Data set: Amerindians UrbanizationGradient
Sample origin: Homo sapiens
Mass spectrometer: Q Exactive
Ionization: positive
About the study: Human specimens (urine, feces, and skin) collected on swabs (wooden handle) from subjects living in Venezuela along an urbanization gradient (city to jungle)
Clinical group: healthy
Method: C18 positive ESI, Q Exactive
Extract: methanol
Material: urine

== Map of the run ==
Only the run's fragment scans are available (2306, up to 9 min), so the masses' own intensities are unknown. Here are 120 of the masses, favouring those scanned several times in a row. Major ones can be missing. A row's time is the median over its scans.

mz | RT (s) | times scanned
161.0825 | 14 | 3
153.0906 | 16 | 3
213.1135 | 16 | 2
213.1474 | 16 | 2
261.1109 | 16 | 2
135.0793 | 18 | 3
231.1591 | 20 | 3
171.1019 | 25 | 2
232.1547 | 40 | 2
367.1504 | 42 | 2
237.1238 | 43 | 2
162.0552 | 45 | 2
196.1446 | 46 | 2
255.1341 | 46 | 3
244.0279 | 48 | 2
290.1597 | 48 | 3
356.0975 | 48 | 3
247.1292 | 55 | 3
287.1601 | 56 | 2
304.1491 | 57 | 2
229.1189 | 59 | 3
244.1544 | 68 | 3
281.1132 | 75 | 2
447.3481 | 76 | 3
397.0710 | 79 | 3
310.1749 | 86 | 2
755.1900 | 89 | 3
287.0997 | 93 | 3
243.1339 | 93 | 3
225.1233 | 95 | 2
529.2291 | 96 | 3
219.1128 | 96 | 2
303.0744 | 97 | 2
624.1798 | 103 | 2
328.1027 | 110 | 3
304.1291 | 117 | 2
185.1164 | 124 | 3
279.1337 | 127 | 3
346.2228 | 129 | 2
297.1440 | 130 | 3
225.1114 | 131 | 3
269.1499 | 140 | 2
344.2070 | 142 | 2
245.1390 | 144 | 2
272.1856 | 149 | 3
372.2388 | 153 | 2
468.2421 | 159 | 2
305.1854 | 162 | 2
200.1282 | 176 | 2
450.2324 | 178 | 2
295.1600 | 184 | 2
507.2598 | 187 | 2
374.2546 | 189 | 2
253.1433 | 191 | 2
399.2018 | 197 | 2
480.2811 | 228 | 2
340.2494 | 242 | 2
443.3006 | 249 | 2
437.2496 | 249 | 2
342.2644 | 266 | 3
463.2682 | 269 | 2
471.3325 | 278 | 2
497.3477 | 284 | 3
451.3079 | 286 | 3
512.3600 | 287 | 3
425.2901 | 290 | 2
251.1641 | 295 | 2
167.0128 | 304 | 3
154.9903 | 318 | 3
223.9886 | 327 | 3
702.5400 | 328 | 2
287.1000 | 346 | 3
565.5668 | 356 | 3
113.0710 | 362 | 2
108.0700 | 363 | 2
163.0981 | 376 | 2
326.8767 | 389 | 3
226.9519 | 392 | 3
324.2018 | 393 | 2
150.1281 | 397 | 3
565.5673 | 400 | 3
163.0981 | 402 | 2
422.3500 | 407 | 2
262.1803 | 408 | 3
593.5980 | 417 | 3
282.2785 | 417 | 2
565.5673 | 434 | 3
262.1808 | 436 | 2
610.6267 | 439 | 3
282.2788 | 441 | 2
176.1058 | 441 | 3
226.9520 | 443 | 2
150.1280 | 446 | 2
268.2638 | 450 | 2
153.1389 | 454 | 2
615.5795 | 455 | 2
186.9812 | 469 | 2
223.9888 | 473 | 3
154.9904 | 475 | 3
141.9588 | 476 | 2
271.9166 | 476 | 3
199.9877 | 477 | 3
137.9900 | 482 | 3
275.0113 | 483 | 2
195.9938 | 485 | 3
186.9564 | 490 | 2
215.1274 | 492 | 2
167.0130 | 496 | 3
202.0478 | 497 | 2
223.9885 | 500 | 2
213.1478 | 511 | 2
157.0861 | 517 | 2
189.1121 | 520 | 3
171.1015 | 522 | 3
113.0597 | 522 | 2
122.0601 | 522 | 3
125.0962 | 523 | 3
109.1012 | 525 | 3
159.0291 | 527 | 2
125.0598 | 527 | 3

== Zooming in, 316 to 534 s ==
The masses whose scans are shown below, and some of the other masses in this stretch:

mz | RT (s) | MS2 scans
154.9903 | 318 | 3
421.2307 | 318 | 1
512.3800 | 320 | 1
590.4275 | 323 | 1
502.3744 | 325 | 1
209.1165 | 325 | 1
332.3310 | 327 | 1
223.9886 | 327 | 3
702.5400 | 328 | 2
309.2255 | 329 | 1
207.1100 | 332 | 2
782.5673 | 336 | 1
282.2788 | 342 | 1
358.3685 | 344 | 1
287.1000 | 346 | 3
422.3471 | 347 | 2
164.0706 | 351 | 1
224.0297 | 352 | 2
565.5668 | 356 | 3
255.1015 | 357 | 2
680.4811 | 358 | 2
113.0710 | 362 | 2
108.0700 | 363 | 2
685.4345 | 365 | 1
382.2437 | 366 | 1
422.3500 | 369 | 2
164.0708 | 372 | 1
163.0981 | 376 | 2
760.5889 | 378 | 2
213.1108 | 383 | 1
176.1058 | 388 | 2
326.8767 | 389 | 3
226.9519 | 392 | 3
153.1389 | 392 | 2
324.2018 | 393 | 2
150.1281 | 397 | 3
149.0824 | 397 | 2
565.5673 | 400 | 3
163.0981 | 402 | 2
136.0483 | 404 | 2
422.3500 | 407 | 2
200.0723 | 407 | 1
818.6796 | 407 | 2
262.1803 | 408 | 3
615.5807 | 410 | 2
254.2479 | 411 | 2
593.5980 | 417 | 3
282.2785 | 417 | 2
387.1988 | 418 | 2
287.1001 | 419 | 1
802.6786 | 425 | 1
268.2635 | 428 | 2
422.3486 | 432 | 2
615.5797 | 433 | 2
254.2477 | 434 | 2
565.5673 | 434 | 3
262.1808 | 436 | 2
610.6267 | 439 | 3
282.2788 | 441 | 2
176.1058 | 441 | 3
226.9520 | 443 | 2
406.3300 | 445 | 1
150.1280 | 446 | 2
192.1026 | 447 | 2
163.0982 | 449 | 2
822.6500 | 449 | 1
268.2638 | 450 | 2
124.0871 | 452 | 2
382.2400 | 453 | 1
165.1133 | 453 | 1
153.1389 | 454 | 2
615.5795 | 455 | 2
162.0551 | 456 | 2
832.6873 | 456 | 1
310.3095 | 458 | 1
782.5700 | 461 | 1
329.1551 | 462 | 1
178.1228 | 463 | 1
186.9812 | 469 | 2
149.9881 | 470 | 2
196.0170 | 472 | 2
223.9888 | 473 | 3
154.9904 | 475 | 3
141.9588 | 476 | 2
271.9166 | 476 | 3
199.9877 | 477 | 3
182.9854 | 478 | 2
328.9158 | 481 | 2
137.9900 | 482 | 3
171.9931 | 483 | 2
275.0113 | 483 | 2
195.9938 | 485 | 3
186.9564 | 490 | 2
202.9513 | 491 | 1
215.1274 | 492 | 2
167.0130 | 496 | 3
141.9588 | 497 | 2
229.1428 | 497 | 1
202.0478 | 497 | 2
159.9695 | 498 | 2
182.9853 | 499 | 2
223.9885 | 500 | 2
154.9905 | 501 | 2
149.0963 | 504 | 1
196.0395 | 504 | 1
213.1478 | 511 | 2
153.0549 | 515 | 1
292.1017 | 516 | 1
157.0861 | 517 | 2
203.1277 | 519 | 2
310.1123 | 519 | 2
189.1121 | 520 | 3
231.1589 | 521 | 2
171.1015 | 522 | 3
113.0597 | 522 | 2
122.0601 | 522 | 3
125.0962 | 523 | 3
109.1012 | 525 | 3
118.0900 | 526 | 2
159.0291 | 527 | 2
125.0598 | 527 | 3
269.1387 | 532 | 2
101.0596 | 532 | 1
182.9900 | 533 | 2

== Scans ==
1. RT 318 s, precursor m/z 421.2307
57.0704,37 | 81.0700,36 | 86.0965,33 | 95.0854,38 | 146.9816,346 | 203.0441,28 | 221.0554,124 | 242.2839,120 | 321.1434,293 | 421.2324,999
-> Level 3: C18H39O7P | [M+Na]+ | Tri(butoxyethyl)phosphate or isomer | C(CC)COCCOP(=O)(OCCOCCCC)OCCOCCCC.
Peak formulas, by exact mass:
  146.9816 C2H5NaO4P+
  203.0441 C6H13NaO4P+
  221.0554 C6H15NaO5P+
  321.1434 C12H27NaO6P+
  421.2324 precursor

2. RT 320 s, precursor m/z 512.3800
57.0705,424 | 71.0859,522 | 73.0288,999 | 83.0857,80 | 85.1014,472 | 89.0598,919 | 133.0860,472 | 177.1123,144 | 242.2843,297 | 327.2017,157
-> Composition C25H54NO9+; not identified further. (p = 0.91).
Peak formulas, by exact mass:
  57.0705 C4H9+
  71.0859 C5H11+
  73.0288 C3H5O2+
  83.0857 C6H11+
  85.1014 C6H13+
  89.0598 C4H9O2+
  133.0860 C6H13O3+
  177.1123 C8H17O4+
  242.2843 C16H36N+
  327.2017 C14H31O8+

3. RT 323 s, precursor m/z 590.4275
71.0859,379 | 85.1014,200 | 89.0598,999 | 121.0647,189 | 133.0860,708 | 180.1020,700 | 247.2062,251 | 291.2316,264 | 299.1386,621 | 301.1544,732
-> Composition C31H60NO9+; not identified further. (p = 0.93).
Peak formulas, by exact mass:
  71.0859 C5H11+
  85.1014 C6H13+
  121.0647 C8H9O+
  180.1020 C10H14NO2+
  247.2062 C17H27O+
  291.2316 C19H31O2+

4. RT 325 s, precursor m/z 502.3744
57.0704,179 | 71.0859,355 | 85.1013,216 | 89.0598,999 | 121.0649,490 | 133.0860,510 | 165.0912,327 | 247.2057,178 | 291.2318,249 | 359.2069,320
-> Composition C27H52NO7+; not identified further. (p = 1.00).
Peak formulas, by exact mass:
  57.0704 C4H9+
  71.0859 C5H11+
  85.1013 C6H13+
  121.0649 C8H9O+
  165.0912 C10H13O2+
  247.2057 C17H27O+
  359.2069 C18H31O7+

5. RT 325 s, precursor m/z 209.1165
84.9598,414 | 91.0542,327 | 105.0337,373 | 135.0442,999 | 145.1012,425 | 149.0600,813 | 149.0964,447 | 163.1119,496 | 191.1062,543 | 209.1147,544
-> Losses from the precursor: H2O to 191.1062, CH2O2 to 163.1119, C2H4O2 to 149.0964, CH2O2 + H2O to 145.1012. Low-mass fragments fit 149.0964 C10H13O+, 145.1012 C11H13+, 91.0542 C7H7+. Possible markers: 91.0542 (benzyl or tropylium). Formula: undetermined. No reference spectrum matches.

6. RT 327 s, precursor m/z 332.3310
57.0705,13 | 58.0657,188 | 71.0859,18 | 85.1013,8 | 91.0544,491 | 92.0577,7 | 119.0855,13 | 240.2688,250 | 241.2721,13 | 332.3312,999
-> Composition C23H42N+; not identified further. (p = 1.00).
Peak formulas, by exact mass:
  58.0657 C3H8N+
  91.0544 C7H7+
  240.2688 C16H34N+ loss of C7H8
  332.3312 precursor

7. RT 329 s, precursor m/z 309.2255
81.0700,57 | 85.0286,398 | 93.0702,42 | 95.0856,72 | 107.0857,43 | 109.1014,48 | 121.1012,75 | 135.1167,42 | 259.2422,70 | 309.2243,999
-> Low-mass fragments fit 135.1167 C10H15+, 121.1012 C9H13+, 109.1014 C8H13+, 107.0857 C8H11+, 95.0856 C7H11+, 93.0702 C7H9+, 85.0286 C4H5O2+, 81.0700 C6H9+. Tentative formulas, best first: C15H33O6+, score 0.33. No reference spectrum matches.

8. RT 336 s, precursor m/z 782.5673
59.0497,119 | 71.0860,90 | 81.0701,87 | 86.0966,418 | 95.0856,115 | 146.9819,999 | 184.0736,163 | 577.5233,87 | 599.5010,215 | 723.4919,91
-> [M+Na]+ of PC 34:1, C42H82NO8P. (p = 0.92).
Peak formulas, by exact mass:
  59.0497 C3H7O+
  71.0860 C5H11+
  81.0701 C6H9+
  86.0966 C5H12N+
  95.0856 C7H11+
  146.9819 C2H5NaO4P+
  723.4919 C39H73NaO8P+ loss of C3H9N

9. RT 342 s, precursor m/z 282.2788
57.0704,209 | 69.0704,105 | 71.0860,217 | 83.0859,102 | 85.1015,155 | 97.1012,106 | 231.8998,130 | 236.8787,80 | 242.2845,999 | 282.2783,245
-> Ion formula probably C18H36NO+. May be an in-source fragment. (p = 0.61).
Peak formulas, by exact mass:
  57.0704 C4H9+
  69.0704 C5H9+
  71.0860 C5H11+
  83.0859 C6H11+
  85.1015 C6H13+
  97.1012 C7H13+
  282.2783 precursor

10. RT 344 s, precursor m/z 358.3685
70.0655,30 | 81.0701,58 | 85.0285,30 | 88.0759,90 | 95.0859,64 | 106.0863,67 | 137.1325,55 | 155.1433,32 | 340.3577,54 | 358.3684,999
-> Composition C22H48NO2+; not identified further. (p = 1.00).
Peak formulas, by exact mass:
  81.0701 C6H9+
  95.0859 C7H11+
  137.1325 C10H17+
  155.1433 C10H19O+
  340.3577 C22H46NO+ loss of H2O
  358.3684 precursor

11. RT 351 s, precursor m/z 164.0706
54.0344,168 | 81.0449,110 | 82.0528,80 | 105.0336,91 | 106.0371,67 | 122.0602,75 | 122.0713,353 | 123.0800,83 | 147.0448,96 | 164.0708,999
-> Ion formula probably C9H10NO2+.

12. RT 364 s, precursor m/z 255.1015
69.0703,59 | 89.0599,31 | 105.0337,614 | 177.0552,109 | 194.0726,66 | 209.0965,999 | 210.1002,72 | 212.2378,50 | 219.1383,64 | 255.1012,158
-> Likely Ketoprofen, CC(C(=O)O)c1cccc(C(=O)c2ccccc2)c1 (C16H14O3, [M+H]+). (p = 0.71).
Peak formulas, by exact mass:
  69.0703 C5H9+
  105.0337 C7H5O+ benzoyl
  177.0552 C10H9O3+ (piece *C(=O)c1cccc(C(C)C(=O)O)c1)
  209.0965 C15H13O+ loss of CH2O2
  255.1012 precursor
Structure candidates for C16H14O3 [M+H]+, most likely first:
  Ketoprofen, CC(C(=O)O)c1cccc(C(=O)c2ccccc2)c1 0.71
  none of these 0.29

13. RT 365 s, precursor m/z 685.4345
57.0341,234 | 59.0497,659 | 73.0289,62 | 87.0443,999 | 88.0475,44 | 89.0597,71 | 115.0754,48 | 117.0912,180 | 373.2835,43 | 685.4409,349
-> Ion formula probably C42H63NaO4P+. This ion alone may not settle the call.

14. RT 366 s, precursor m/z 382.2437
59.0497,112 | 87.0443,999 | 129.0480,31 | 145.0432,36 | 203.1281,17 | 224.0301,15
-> C17H36NO8+; most likely C17H32O8 as [M+NH4]+. No structure assigned. (p = 0.97).
Peak formulas, by exact mass:
  59.0497 C3H7O+
  87.0443 C4H7O2+

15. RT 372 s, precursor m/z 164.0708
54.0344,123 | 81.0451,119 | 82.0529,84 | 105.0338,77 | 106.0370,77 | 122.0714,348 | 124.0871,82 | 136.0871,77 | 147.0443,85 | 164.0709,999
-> Ion formula probably C9H10NO2+.

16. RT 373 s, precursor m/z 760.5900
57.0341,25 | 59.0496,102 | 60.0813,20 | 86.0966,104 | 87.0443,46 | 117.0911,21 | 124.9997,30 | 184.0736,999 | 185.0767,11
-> Composition C42H83NO8P+; not identified further. (p = 0.96).
Peak formulas, by exact mass:
  59.0496 C3H7O+
  86.0966 C5H12N+
  87.0443 C4H7O2+
  184.0736 C5H15NO4P+

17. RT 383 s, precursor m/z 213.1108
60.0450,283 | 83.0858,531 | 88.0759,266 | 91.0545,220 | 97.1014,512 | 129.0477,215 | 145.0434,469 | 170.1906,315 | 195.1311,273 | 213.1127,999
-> Low-mass fragments fit 97.1014 C7H13+, 91.0545 C7H7+, 88.0759 C4H10NO+, 83.0858 C6H11+, 60.0450 C2H6NO+. Possible markers: 91.0545 (benzyl or tropylium). Formula: undetermined. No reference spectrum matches.

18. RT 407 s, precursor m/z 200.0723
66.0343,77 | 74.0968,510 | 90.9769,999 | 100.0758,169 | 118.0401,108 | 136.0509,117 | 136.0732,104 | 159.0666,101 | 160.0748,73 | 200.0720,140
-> Low-mass fragments fit 66.0343 C4H4N+. Formula: undetermined. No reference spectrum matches.

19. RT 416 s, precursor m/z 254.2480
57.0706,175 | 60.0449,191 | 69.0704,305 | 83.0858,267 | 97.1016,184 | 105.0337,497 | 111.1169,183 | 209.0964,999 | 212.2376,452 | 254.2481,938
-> C16H32NO+; most likely C16H31NO as [M+H]+. No structure assigned. This scan alone may not settle the call. (p = 0.74).
Peak formulas, by exact mass:
  57.0706 C4H9+
  60.0449 C2H6NO+
  69.0704 C5H9+
  83.0858 C6H11+
  97.1016 C7H13+
  111.1169 C8H15+
  212.2376 C14H30N+ loss of C2H2O
  254.2481 precursor

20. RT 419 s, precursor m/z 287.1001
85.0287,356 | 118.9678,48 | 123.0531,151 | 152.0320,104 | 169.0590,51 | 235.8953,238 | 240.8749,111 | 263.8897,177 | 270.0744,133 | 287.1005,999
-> Likely Phenylacetylglutamine, NC(=O)CCC(NC(=O)Cc1ccccc1)C(=O)O (C13H16N2O4, [M+Na]+). This scan alone may not settle the call. (p = 0.87).
Peak formulas, by exact mass:
  85.0287 C4H5O2+
  123.0531 C4H8N2NaO+
  152.0320 C5H7NNaO3+
  169.0590 C5H10N2NaO3+
  270.0744 C13H13NNaO4+ loss of NH3
  287.1005 precursor
Structure candidates for C13H16N2O4 [M+Na]+, most likely first:
  Phenylacetylglutamine, NC(=O)CCC(NC(=O)Cc1ccccc1)C(=O)O 0.87
  none of these 0.13

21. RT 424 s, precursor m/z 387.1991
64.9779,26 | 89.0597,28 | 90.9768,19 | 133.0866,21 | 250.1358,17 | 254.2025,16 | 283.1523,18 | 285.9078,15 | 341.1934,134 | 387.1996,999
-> Composition C17H32NaO8+; not identified further. This ion alone may not settle the call. (p = 0.94).
Peak formulas, by exact mass:
  89.0597 C4H9O2+
  133.0866 C6H13O3+
  283.1523 C13H24NaO5+
  341.1934 C16H30NaO6+ loss of CH2O2
  387.1996 precursor

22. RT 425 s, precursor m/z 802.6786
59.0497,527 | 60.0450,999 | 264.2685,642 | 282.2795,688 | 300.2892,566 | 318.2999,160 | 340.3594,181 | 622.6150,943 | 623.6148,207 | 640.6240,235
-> C46H92NO9+; most likely C46H91NO9 as [M+H]+. No structure assigned. (p = 0.86).
Peak formulas, by exact mass:
  59.0497 C3H7O+
  60.0450 C2H6NO+
  264.2685 C18H34N+
  282.2795 C18H36NO+
  300.2892 C18H38NO2+
  318.2999 C18H40NO3+
  340.3594 C22H46NO+
  622.6150 C40H80NO3+
  623.6148 C44H79O+
  640.6240 C40H82NO4+

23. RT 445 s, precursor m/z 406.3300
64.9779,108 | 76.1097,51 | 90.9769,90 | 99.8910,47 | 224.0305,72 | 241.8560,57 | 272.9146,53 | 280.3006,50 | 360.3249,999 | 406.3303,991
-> Ion formula probably C23H45NNaO3+. This ion alone may not settle the call. (p = 0.87).
Peak formulas, by exact mass:
  280.3006 C19H38N+
  360.3249 C22H43NNaO+ loss of CH2O2
  406.3303 precursor

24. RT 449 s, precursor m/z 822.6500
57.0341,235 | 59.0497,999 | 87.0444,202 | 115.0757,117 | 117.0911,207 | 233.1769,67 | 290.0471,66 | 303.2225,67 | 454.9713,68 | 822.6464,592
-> Low-mass fragments fit 115.0757 C6H11O2+, 87.0444 C4H7O2+, 59.0497 C3H7O+, 57.0341 C3H5O+. Formula: undetermined. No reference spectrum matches.

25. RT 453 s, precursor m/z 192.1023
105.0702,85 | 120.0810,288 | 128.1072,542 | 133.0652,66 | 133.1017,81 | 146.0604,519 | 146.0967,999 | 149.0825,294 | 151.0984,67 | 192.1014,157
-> Composition C11H14NO2+; not identified further. (p = 1.00).
Peak formulas, by exact mass:
  105.0702 C8H9+ loss of C3H5NO2
  120.0810 C8H10N+ loss of C3H4O2
  133.0652 C9H9O+ loss of C2H5NO
  133.1017 C10H13+ loss of CHNO2
  146.0604 C9H8NO+ loss of C2H6O
  146.0967 C10H12N+ loss of CH2O2
  192.1014 precursor

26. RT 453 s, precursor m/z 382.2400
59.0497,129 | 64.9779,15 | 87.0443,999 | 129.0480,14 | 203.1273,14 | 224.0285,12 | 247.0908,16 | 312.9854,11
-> Low-mass fragments fit 87.0443 C4H7O2+, 59.0497 C3H7O+. Formula: undetermined. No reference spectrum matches.

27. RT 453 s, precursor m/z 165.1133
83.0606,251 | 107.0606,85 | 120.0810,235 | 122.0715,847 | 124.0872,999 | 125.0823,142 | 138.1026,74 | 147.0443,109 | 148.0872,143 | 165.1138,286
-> Composition C8H13N4+; not identified further. (p = 1.00).
Peak formulas, by exact mass:
  83.0606 C4H7N2+ loss of C4H6N2
  107.0606 C6H7N2+ loss of C2H6N2
  122.0715 C6H8N3+ loss of C2H5N
  124.0872 C6H10N3+ loss of C2H3N
  125.0823 C5H9N4+ loss of C3H4
  138.1026 C7H12N3+ loss of HCN
  148.0872 C8H10N3+ loss of NH3
  165.1138 precursor

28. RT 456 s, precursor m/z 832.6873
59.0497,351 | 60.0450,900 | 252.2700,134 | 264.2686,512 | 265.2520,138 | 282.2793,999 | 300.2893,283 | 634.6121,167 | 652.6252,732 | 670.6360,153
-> [M+H]+ of HexCer 41:0;O4, C47H93NO10. (p = 0.91).
Peak formulas, by exact mass:
  59.0497 C3H7O+
  60.0450 C2H6NO+
  252.2700 C17H34N+
  264.2686 C18H34N+
  265.2520 C18H33O+
  282.2793 C18H36NO+
  300.2893 C18H38NO2+
  634.6121 C41H80NO3+
  652.6252 C41H82NO4+
  670.6360 C41H84NO5+

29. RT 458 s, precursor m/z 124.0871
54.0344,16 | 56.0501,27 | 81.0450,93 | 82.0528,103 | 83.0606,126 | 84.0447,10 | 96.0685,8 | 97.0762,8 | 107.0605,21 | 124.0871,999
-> Composition C6H10N3+; not identified further. (p = 1.00).
Peak formulas, by exact mass:
  54.0344 C3H4N+ loss of C3H6N2
  56.0501 C3H6N+ loss of C3H4N2
  81.0450 C4H5N2+ loss of C2H5N
  83.0606 C4H7N2+ loss of C2H3N
  97.0762 C5H9N2+ loss of HCN
  107.0605 C6H7N2+ loss of NH3
  124.0871 precursor

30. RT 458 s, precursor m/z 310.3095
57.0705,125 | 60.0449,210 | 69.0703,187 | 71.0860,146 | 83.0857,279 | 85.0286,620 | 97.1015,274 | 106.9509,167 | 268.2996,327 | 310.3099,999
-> Composition C20H40NO+; not identified further. May be an in-source fragment. (p = 1.00).
Peak formulas, by exact mass:
  57.0705 C4H9+
  60.0449 C2H6NO+
  69.0703 C5H9+
  71.0860 C5H11+
  83.0857 C6H11+
  97.1015 C7H13+
  268.2996 C18H38N+ loss of C2H2O
  310.3099 precursor

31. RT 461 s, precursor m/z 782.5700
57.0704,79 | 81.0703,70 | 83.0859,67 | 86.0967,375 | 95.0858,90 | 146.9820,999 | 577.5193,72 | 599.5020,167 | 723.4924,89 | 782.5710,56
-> [M+Na]+ of PC 34:1, C42H82NO8P. (p = 0.93).
Peak formulas, by exact mass:
  57.0704 C4H9+
  81.0703 C6H9+
  83.0859 C6H11+
  86.0967 C5H12N+
  95.0858 C7H11+
  146.9820 C2H5NaO4P+
  723.4924 C39H73NaO8P+ loss of C3H9N
  782.5710 precursor

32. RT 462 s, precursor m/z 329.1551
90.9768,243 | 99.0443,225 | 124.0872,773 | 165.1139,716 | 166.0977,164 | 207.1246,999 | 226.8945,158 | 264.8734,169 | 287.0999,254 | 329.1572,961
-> Low-mass fragments fit 99.0443 C5H7O2+. Formula: undetermined. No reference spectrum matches.

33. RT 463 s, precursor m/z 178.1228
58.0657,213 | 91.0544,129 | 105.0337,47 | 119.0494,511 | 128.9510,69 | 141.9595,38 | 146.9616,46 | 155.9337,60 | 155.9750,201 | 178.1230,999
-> Composition C11H16NO+; not identified further. (p = 1.00).
Peak formulas, by exact mass:
  58.0657 C3H8N+
  91.0544 C7H7+ loss of C4H9NO
  105.0337 C7H5O+ loss of C4H11N
  119.0494 C8H7O+ loss of C3H9N
  178.1230 precursor
Structure candidates for C11H16NO [M]+, most likely first:
  (2-formylphenyl)methyl-trimethylazanium, C[N+](C)(C)Cc1ccccc1C=O 0.28
  trimethyl(phenacyl)azanium, C[N+](C)(C)CC(=O)c1ccccc1 0.17
  (3-formylphenyl)methyl-trimethylazanium, C[N+](C)(C)Cc1cccc(C=O)c1 0.11
  (4-formylphenyl)methyl-trimethylazanium, C[N+](C)(C)Cc1ccc(C=O)cc1 0.07
  none of these 0.37

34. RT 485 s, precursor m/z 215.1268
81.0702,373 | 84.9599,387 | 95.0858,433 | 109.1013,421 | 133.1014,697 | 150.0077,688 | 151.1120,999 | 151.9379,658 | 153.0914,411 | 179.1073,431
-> C11H19O4+; most likely C11H18O4 as [M+H]+. No structure assigned. This scan alone may not settle the call. (p = 0.86).
Peak formulas, by exact mass:
  81.0702 C6H9+
  95.0858 C7H11+
  109.1013 C8H13+
  133.1014 C10H13+
  151.1120 C10H15O+ loss of CH2O2 + H2O
  153.0914 C9H13O2+ loss of C2H6O2
  179.1073 C11H15O2+ loss of 2 H2O

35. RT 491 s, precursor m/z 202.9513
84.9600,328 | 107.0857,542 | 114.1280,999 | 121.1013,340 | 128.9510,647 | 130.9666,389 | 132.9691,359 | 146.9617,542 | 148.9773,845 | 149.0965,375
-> Likely inorganic or metal-containing ion. (p = 0.80)

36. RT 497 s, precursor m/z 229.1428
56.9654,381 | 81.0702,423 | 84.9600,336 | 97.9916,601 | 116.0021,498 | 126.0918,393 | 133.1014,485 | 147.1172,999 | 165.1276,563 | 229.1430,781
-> C12H21O4+; most likely C12H20O4 as [M+H]+. No structure assigned. (p = 0.92).
Peak formulas, by exact mass:
  81.0702 C6H9+
  133.1014 C10H13+
  147.1172 C11H15+
  165.1276 C11H17O+ loss of CH2O2 + H2O
  229.1430 precursor

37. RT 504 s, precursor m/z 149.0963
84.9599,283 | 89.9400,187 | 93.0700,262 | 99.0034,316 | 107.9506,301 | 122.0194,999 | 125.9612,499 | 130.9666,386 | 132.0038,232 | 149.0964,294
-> Ion formula probably C10H13O+. Much of the strong signal is not assigned to this ion.

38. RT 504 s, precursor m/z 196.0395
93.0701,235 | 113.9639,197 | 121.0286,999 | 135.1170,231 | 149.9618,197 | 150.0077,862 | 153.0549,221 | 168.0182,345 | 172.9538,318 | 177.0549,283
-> Reads as calcium adduct ion (CaC6H10N3O2+). (p = 0.67)

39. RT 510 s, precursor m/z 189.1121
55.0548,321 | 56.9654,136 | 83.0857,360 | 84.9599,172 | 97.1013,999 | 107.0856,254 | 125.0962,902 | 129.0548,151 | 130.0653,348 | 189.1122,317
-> C9H17O4+; most likely C9H16O4 as [M+H]+. No structure assigned. (p = 0.98).
Peak formulas, by exact mass:
  55.0548 C4H7+
  83.0857 C6H11+
  97.1013 C7H13+ loss of C2H4O4
  107.0856 C8H11+
  125.0962 C8H13O+ loss of CH2O2 + H2O
  129.0548 C6H9O3+ loss of C3H8O
  189.1122 precursor

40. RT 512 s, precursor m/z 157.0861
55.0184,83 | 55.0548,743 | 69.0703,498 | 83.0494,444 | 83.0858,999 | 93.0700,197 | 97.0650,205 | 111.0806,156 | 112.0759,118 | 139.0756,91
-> Composition C8H13O3+; not identified further. (p = 1.00).
Peak formulas, by exact mass:
  55.0184 C3H3O+
  55.0548 C4H7+
  69.0703 C5H9+ loss of C3H4O3
  83.0494 C5H7O+ loss of C3H6O2
  83.0858 C6H11+ loss of C2H2O3
  93.0700 C7H9+ loss of CH2O2 + H2O
  97.0650 C6H9O+ loss of C2H4O2
  111.0806 C7H11O+ loss of CH2O2
  139.0756 C8H11O2+ loss of H2O

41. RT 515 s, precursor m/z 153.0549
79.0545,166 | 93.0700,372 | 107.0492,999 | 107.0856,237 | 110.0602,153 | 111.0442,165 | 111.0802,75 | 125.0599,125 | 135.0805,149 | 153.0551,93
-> Composition C8H9O3+; not identified further. (p = 1.00).
Peak formulas, by exact mass:
  79.0545 C6H7+ loss of C2H2O3
  107.0492 C7H7O+ loss of CH2O2
  111.0442 C6H7O2+ loss of C2H2O
  125.0599 C7H9O2+ loss of CO
  153.0551 precursor

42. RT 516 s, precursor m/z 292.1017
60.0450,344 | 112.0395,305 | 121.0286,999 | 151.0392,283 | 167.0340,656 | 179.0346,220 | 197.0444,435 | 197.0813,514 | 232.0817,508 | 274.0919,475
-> Composition C11H18NO8+; not identified further. (p = 0.99).
Peak formulas, by exact mass:
  60.0450 C2H6NO+
  112.0395 C5H6NO2+
  121.0286 C7H5O2+
  151.0392 C8H7O3+
  167.0340 C8H7O4+
  179.0346 C9H7O4+
  197.0444 C9H9O5+
  197.0813 C10H13O4+ loss of CH5NO4
  232.0817 C9H14NO6+ loss of C2H4O2
  274.0919 C11H16NO7+ loss of H2O

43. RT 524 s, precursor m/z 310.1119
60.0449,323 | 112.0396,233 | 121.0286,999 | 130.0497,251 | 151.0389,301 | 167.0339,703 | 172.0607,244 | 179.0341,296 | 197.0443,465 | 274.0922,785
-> Putatively N-acetylneuraminate (C11H19NO9, [M+H]+): CC(O)=NC1C(O)CC(O)(C(=O)O)OC1C(O)C(O)CO Alternative with the same formula: Aceneuramic acid (CC(=O)NC(C(O)CC(=O)C(=O)O)C(O)C(O)C(O)CO).
Peak formulas, by exact mass:
  60.0449 C2H6NO+
  112.0396 C5H6NO2+
  121.0286 C7H5O2+
  130.0497 C5H8NO3+
  151.0389 C8H7O3+
  167.0339 C8H7O4+
  172.0607 C7H10NO4+
  179.0341 C9H7O4+
  197.0443 C9H9O5+
  274.0922 C11H16NO7+ loss of 2 H2O

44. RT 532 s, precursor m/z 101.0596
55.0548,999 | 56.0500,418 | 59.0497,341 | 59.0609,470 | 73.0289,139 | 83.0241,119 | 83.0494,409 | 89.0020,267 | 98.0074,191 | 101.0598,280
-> C5H9O2+; most likely C5H8O2 as [M+H]+. No structure assigned. (p = 0.94).
Peak formulas, by exact mass:
  55.0548 C4H7+ loss of CH2O2
  59.0497 C3H7O+ loss of C2H2O
  73.0289 C3H5O2+ loss of C2H4
  83.0494 C5H7O+ loss of H2O
  101.0598 precursor
Structure candidates for C5H8O2 [M+H]+, most likely first:
  5-valerolactone, O=C1CCCCO1 0.25
  pent-2-enoic acid, CCC=CC(=O)O 0.11
  4-ethyloxetan-2-one, CCC1CC(=O)O1 0.03
  Cyclobutanecarboxylic acid, O=C(O)C1CCC1 0.03
  none of these 0.58

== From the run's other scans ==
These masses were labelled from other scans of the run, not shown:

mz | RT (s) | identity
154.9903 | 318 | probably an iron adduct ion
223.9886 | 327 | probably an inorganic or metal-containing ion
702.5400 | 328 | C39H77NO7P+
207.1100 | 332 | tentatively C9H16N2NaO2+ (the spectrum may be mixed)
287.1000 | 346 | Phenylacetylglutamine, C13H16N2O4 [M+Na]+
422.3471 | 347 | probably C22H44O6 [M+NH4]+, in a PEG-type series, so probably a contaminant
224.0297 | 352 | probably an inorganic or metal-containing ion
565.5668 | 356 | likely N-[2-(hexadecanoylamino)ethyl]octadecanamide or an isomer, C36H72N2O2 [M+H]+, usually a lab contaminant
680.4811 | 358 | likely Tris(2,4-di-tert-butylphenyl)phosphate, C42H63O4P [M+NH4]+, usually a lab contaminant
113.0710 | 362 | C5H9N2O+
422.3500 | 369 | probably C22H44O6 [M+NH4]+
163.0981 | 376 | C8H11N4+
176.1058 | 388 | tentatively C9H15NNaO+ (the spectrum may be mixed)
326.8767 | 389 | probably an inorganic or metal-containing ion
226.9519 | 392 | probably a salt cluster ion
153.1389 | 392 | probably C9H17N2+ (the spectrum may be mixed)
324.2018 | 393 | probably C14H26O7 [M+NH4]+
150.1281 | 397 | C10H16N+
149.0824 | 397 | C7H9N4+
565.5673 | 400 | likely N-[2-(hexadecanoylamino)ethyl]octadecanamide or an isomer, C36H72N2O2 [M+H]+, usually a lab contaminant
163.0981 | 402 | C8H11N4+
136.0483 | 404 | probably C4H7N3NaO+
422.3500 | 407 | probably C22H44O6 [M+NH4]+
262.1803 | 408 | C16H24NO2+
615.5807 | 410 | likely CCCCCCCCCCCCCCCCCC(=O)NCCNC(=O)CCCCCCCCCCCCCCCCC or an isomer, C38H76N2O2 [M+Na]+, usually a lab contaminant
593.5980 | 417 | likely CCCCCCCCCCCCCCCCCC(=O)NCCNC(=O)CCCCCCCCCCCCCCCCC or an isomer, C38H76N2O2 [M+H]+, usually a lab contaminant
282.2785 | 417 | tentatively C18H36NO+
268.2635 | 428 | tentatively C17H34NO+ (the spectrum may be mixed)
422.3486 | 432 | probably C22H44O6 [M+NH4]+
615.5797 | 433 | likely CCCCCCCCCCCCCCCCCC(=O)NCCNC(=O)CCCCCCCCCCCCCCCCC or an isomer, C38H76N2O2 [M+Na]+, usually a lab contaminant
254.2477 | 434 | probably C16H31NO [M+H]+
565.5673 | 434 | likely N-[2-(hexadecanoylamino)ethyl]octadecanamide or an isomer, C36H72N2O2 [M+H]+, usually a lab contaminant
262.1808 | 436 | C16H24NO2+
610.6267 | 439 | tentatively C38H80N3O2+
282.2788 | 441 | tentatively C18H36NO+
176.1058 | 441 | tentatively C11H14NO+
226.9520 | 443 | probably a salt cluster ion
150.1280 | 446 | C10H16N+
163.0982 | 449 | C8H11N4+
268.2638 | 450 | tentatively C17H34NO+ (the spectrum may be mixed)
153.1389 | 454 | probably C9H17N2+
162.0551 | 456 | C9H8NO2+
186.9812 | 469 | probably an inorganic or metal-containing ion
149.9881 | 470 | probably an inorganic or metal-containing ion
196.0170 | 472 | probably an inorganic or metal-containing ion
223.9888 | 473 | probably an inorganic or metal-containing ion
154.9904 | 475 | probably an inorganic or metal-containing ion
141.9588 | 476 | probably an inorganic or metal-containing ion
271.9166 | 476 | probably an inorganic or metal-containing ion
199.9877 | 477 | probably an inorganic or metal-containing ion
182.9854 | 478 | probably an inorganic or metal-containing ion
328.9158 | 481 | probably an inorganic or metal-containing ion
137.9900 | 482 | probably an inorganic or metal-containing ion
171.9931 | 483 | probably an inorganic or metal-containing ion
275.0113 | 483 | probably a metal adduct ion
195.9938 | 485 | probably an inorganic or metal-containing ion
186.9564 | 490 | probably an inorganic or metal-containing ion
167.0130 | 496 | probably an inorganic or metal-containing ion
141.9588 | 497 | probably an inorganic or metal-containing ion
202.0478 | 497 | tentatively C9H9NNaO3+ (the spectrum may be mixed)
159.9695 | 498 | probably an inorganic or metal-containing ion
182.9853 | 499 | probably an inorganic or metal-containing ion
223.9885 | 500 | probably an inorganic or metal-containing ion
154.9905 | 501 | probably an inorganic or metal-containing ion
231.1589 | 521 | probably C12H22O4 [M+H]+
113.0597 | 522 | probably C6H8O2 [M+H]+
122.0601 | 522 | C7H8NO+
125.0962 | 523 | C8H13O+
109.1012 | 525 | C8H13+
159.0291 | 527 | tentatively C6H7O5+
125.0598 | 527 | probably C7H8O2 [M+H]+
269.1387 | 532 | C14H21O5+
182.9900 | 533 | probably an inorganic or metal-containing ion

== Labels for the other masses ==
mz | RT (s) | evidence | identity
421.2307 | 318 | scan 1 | tentatively Tri(butoxyethyl)phosphate or an isomer, C18H39O7P [M+Na]+, usually a lab contaminant
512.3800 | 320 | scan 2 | C25H54NO9+
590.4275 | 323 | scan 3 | C31H60NO9+, in a PEG-type series, so probably a contaminant
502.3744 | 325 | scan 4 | C27H52NO7+, in a PEG-type series, so probably a contaminant
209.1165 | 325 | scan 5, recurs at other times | unassigned (perhaps background, or a peak's tail)
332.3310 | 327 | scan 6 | C23H42N+
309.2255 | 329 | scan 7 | unassigned
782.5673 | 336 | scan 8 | PC 34:1, C42H82NO8P [M+Na]+
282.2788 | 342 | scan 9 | tentatively C18H36NO+
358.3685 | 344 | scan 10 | C22H48NO2+
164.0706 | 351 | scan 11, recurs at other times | tentatively C9H10NO2+ (perhaps background, or a peak's tail)
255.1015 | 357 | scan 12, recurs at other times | likely Ketoprofen, C16H14O3 [M+H]+ (perhaps background, or a peak's tail)
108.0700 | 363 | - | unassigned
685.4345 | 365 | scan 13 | tentatively C42H63NaO4P+
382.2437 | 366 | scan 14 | probably C17H32O8 [M+NH4]+
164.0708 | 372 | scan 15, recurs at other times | tentatively C9H10NO2+ (perhaps background, or a peak's tail)
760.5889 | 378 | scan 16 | C42H83NO8P+
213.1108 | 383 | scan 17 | unassigned
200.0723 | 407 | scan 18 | unassigned
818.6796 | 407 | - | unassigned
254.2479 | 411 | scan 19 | probably C16H31NO [M+H]+
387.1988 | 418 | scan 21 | probably C17H32NaO8+
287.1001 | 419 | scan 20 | likely Phenylacetylglutamine, C13H16N2O4 [M+Na]+
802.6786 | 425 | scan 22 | probably C46H91NO9 [M+H]+
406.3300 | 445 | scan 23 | tentatively C23H45NNaO3+
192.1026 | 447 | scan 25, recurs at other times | C11H14NO2+ (perhaps background, or a peak's tail)
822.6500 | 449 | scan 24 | unassigned
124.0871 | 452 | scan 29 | C6H10N3+
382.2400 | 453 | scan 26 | unassigned
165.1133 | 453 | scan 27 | C8H13N4+
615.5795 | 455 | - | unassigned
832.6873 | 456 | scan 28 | HexCer 41:0;O4, C47H93NO10 [M+H]+
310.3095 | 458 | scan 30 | C20H40NO+
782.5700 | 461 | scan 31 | PC 34:1, C42H82NO8P [M+Na]+
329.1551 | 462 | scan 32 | unassigned
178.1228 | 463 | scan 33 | C11H16NO+
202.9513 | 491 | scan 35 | probably an inorganic or metal-containing ion
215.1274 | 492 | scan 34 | probably C11H18O4 [M+H]+
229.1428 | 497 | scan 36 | probably C12H20O4 [M+H]+
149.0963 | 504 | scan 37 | tentatively C10H13O+ (the spectrum may be mixed)
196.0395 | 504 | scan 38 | probably a calcium adduct ion
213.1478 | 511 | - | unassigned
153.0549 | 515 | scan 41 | C8H9O3+
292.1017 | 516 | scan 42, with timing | probably [M+H-H2O]+ of the molecule that gives 310.1123 (putatively N-acetylneuraminate or an isomer)
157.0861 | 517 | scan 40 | C8H13O3+
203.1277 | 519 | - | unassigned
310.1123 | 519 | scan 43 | putatively N-acetylneuraminate or an isomer, C11H19NO9 [M+H]+
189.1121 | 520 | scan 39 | probably C9H16O4 [M+H]+
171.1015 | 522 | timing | probably [M+H-H2O]+ of the molecule that gives 189.1121 (C9H16O4)
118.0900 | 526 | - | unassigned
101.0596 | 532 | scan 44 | probably C5H8O2 [M+H]+

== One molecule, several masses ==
- At 519 s, 2 masses probably come from one molecule, putatively N-acetylneuraminate or an isomer (C11H19NO9): 310.1123 [M+H]+ and 292.1017 [M+H-H2O]+.
- At 520 s, 2 masses probably come from one molecule, C9H16O4: 189.1121 [M+H]+ and 171.1015 [M+H-H2O]+.